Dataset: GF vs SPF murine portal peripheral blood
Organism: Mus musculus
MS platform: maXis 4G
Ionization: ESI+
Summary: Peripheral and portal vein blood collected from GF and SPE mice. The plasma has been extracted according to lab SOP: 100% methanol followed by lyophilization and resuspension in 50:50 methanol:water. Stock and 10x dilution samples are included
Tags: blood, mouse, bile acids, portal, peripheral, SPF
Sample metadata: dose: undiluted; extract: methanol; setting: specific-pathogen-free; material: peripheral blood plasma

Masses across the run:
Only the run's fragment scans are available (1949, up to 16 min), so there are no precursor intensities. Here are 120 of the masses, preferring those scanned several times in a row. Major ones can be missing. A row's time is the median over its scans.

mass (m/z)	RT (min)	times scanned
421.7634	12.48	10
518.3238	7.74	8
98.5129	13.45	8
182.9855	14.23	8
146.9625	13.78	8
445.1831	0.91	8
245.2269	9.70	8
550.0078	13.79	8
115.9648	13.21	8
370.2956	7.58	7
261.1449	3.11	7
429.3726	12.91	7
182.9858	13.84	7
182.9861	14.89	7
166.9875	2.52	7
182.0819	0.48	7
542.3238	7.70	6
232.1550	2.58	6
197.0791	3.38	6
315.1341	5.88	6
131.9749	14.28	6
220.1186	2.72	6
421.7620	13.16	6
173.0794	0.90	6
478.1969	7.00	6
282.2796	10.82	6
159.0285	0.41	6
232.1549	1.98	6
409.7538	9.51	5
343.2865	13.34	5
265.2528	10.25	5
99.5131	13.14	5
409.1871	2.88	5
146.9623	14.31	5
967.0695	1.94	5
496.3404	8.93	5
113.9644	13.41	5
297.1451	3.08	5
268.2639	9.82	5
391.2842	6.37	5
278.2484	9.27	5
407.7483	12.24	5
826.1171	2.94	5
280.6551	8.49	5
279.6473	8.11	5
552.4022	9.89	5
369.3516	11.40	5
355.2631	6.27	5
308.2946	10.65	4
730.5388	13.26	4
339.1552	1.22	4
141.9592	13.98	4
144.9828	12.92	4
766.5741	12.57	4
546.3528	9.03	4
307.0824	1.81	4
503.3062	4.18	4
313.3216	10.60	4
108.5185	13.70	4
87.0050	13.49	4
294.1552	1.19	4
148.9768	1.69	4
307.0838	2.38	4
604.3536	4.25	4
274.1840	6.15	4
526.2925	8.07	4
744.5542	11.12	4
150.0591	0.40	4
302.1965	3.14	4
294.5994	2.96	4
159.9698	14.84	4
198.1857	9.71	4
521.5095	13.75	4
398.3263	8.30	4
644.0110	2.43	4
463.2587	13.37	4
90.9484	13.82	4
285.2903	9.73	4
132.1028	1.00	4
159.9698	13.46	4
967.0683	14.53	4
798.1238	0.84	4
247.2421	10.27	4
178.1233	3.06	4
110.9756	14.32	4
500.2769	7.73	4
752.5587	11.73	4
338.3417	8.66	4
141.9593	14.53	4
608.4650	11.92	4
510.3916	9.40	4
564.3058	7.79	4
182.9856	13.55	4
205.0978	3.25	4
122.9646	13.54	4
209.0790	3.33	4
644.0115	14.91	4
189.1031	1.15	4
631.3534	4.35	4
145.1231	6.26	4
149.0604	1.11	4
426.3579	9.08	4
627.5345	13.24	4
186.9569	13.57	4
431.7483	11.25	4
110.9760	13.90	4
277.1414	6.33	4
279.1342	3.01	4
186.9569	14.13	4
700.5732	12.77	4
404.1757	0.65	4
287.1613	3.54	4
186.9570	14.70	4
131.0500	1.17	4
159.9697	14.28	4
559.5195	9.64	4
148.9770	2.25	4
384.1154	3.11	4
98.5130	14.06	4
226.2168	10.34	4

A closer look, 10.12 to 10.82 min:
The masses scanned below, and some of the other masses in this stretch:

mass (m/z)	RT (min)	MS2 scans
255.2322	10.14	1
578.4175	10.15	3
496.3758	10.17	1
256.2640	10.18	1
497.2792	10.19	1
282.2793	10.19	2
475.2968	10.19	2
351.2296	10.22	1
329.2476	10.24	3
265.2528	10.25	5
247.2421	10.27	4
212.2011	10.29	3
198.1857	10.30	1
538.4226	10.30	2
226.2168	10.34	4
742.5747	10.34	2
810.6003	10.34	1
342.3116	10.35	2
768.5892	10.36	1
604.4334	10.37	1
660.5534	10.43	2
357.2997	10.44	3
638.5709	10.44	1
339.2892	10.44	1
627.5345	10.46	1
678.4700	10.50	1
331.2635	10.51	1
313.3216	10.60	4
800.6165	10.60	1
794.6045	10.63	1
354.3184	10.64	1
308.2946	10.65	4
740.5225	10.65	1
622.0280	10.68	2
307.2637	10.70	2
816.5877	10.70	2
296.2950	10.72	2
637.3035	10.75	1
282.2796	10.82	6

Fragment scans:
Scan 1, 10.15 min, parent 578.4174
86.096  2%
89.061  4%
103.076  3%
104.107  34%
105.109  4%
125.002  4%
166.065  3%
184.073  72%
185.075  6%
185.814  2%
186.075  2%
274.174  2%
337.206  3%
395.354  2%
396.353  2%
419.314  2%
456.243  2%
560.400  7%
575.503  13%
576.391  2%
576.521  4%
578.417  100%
lysophosphatidylcholine; LPC 22:1; C30H60NO7P; [M+H]+.
Annotated peaks:
- 103.076 = C5H11O2+
- 104.107 = C5H14NO+
- 184.073 = C5H15NO4P+
- 578.417 = precursor

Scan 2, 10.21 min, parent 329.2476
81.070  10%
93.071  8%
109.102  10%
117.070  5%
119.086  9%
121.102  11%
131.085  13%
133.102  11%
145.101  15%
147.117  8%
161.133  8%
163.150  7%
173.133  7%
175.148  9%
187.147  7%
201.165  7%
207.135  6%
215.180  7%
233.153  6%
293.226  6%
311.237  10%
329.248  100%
Composition C22H33O2+; not identified further. Confidence 1.00.
Annotated peaks:
- 81.070 = C6H9+
- 93.071 = C7H9+
- 109.102 = C8H13+
- 117.070 = C9H9+
- 119.086 = C9H11+
- 121.102 = C9H13+
- 131.085 = C10H11+
- 133.102 = C10H13+
- 145.101 = C11H13+
- 147.117 = C11H15+
- 161.133 = C12H17+
- 173.133 = C13H17+
- 175.148 = C13H19+
- 201.165 = C15H21+
- 215.180 = C16H23+
- 311.237 = C22H31O+ (H2O lost)
- 329.248 = precursor

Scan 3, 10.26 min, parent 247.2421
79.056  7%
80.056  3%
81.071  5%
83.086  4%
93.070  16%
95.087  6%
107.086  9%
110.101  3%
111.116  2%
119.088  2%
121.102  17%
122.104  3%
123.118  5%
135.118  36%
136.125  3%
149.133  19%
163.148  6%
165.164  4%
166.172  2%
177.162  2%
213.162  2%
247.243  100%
Composition C18H31+; not identified further. Confidence 1.00.
Annotated peaks:
- 83.086 = C6H11+
- 93.070 = C7H9+
- 95.087 = C7H11+
- 107.086 = C8H11+
- 111.116 = C8H15+
- 121.102 = C9H13+
- 123.118 = C9H15+
- 135.118 = C10H15+
- 149.133 = C11H17+ (C7H14 lost)
- 163.148 = C12H19+ (C6H12 lost)
- 165.164 = C12H21+ (C6H10 lost)
- 247.243 = precursor

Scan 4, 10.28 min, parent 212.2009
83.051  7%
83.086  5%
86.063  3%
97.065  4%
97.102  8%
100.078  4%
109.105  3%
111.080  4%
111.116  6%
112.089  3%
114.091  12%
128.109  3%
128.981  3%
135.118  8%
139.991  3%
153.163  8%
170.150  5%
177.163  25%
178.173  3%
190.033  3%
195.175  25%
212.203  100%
Composition C13H26NO+; not identified further.

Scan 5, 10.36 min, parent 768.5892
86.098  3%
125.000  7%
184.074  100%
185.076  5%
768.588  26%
[M+H]+ of PC O-36:4, C44H82NO7P (rule-based lipid annotation).
Annotated peaks:
- 125.000 = C2H6O4P+
- 184.074 = C5H15NO4P+
- 768.588 = precursor

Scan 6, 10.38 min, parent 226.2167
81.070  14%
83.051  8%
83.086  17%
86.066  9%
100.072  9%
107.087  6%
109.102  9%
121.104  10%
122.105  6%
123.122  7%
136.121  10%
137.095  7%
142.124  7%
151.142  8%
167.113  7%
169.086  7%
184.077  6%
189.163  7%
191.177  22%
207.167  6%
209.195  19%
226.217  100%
Tentative composition C14H28NO+.

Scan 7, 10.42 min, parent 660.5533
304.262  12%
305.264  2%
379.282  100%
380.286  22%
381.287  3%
Tentative composition C39H75NNaO5+. Another ion of the same compound would help confirm this. Confidence 0.73.
Annotated peaks:
- 304.262 = C18H35NNaO+
- 379.282 = C21H40NaO4+

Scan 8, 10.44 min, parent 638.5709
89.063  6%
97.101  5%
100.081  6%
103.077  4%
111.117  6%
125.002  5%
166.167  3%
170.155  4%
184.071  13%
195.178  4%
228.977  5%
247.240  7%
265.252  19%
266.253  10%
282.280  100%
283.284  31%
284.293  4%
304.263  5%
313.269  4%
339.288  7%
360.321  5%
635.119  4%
Tentative composition C39H76NO5+. Confidence 0.82. Likely class: Glycerolipids.
Annotated peaks:
- 97.101 = C7H13+
- 111.117 = C8H15+
- 170.155 = C10H20NO+
- 282.280 = C18H36NO+

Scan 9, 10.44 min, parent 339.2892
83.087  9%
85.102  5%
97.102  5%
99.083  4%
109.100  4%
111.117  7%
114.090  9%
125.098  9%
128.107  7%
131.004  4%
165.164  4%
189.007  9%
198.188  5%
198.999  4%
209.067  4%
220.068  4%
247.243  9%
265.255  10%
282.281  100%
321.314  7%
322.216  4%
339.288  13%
Likely formula C21H38O3 ([M+H]+, ion C21H39O3+). Much of the strong signal is not assigned to this ion.

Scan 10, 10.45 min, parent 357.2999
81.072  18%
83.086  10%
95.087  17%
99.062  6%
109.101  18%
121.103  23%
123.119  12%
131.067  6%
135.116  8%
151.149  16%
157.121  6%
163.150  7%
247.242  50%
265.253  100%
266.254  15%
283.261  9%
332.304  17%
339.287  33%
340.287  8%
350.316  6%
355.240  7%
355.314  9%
Composition C21H41O4+; not identified further. This scan alone may not settle the call.

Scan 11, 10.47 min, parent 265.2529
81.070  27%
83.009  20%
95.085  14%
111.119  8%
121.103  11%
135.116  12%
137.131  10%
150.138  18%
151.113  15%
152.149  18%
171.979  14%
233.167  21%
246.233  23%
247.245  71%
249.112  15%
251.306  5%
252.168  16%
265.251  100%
Small ions: 95.085 C7H11+, 81.070 C6H9+.

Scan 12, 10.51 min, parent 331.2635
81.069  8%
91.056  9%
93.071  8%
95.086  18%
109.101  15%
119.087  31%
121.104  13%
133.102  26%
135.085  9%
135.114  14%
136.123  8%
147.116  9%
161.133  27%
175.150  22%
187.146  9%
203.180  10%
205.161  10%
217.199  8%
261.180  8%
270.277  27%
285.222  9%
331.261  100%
Mass differences fit C2H6O to 285.222. Small ions: 161.133 C12H17+, 133.102 C10H13+, 95.086 C7H11+.

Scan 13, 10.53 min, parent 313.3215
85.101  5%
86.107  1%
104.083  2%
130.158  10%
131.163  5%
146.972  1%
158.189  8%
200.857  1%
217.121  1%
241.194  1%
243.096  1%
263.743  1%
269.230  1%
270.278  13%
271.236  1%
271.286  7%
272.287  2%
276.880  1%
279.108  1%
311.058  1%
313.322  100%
Composition C19H41N2O+; not identified further. This scan alone may not settle the call.

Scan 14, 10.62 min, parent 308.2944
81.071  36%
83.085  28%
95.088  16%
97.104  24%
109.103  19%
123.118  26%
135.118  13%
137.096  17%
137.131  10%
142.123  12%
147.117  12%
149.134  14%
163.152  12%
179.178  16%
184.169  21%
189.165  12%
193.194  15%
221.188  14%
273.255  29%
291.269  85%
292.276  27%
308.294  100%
Mass differences fit NH3 to 291.269. Small ions: 135.118 C10H15+, 123.118 C9H15+, 81.071 C6H9+.

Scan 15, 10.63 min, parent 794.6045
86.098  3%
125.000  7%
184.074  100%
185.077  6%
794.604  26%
ether phosphatidylcholine; PC O-38:5; C46H84NO7P; [M+H]+. Only the total of carbons and double bonds is known.
Annotated peaks:
- 125.000 = C2H6O4P+
- 184.074 = C5H15NO4P+
- 794.604 = precursor

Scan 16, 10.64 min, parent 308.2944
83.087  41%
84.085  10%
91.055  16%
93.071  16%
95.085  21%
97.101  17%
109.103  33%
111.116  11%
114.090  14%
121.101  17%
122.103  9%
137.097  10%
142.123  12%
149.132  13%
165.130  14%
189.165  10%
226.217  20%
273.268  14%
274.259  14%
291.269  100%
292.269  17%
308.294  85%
Mass differences fit NH3 to 291.269. Small ions: 137.097 C9H13O+, 97.101 C7H13+, 93.071 C7H9+, 91.055 C7H7+. Often a marker: 91.055 (benzyl or tropylium); isomers are possible.

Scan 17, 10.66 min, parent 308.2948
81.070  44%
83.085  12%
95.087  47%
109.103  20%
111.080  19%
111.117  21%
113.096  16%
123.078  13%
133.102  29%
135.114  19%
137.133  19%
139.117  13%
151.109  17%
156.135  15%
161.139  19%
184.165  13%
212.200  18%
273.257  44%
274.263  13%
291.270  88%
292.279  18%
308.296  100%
A weak lead: FA 20:2 amide, C20H37NO, [M+H]+. Confidence 0.61.
Annotated peaks:
- 81.070 = C6H9+
- 83.085 = C6H11+
- 95.087 = C7H11+
- 111.117 = C8H15+
- 113.096 = C7H13O+
- 133.102 = C10H13+
- 137.133 = C10H17+
- 291.270 = C20H35O+ (NH3 lost)
- 308.296 = precursor

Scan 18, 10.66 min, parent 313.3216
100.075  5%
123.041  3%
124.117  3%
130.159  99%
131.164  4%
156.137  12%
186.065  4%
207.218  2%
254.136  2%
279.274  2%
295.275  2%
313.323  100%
Tentative composition C19H41N2O+. This scan alone may not settle the call. Confidence 0.72.
Annotated peaks:
- 130.159 = C8H20N+
- 313.323 = precursor

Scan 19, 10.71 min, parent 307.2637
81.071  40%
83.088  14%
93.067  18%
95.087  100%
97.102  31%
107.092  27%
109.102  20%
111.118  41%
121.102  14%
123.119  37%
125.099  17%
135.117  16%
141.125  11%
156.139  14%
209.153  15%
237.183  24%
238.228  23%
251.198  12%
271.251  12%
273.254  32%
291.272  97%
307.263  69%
Composition C20H35O2+; not identified further. Much of the strong signal is not assigned to this ion.

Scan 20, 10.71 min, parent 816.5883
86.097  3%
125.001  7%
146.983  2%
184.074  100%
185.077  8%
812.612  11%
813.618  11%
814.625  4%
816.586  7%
Appears at about the same time as scan 15, and together they fit one molecule, C46H84NO7P, as [M+H]+ there and [M+Na]+ here. Going by this scan only: Tentative composition C48H83NO7P+. Another ion of the same compound would help confirm this. Confidence 0.60.
Annotated peaks:
- 125.001 = C2H6O4P+
- 184.074 = C5H15NO4P+
- 816.586 = precursor

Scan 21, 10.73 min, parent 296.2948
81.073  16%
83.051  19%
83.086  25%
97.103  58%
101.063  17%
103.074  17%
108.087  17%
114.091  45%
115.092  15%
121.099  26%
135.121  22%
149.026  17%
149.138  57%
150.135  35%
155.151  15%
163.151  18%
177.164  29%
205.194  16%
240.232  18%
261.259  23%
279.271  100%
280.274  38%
Mass differences fit NH3 to 279.271, H2O + NH3 to 261.259. Small ions: 83.086 C6H11+.

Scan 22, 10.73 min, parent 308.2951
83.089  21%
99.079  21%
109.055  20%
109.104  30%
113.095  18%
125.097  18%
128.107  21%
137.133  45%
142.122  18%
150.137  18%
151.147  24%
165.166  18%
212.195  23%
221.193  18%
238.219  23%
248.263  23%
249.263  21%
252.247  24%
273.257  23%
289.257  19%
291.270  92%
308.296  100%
Tentative composition C20H38NO+.

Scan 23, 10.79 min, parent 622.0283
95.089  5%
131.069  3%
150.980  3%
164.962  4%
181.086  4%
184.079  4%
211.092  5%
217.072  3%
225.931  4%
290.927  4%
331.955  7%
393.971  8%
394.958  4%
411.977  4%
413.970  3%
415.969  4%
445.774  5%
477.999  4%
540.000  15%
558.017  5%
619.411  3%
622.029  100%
Mass differences fit CH2O2 + H2O to 558.017.

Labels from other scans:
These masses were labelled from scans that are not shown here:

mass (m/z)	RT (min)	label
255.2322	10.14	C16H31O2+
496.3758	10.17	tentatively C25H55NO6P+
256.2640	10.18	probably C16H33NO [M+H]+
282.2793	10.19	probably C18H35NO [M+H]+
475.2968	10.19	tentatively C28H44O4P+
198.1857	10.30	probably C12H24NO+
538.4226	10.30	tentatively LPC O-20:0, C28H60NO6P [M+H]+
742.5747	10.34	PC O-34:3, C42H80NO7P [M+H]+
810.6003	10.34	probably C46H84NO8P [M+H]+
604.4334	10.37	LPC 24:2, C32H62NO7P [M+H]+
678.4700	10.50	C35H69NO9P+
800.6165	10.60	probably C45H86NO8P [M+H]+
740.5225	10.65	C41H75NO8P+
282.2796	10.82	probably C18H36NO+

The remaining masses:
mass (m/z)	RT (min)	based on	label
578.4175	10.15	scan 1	LPC 22:1, C30H60NO7P [M+H]+
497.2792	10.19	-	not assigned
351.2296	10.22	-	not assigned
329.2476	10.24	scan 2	C22H33O2+
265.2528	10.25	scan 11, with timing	probably [M+H-NH3]+ of the molecule that gives 282.2793 (C18H35NO)
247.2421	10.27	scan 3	C18H31+
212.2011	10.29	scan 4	probably C13H26NO+
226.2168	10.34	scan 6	tentatively C14H28NO+
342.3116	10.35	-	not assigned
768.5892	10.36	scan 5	PC O-36:4, C44H82NO7P [M+H]+
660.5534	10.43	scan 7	tentatively C39H75NNaO5+
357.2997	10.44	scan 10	probably C21H41O4+
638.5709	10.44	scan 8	tentatively C39H76NO5+
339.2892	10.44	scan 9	probably C21H38O3 [M+H]+ (the spectrum may be mixed)
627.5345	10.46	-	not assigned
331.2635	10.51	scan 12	not assigned
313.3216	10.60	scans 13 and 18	probably C19H41N2O+
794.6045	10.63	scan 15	PC O-38:5, C46H84NO7P [M+H]+
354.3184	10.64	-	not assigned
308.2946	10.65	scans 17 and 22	tentatively FA 20:2 amide, C20H37NO [M+H]+
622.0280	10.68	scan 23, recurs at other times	not assigned (perhaps background, or a peak's tail)
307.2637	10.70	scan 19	probably C20H35O2+ (the spectrum may be mixed)
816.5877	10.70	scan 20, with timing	tentatively C48H83NO7P+, though it may just be [M+Na]+ of the molecule that gives 794.6045 (PC O-38:5)
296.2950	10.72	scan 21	not assigned
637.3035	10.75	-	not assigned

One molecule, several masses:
- At 10.19 min, 2 masses probably come from one molecule, C18H35NO: 282.2793 [M+H]+ and 265.2528 [M+H-NH3]+.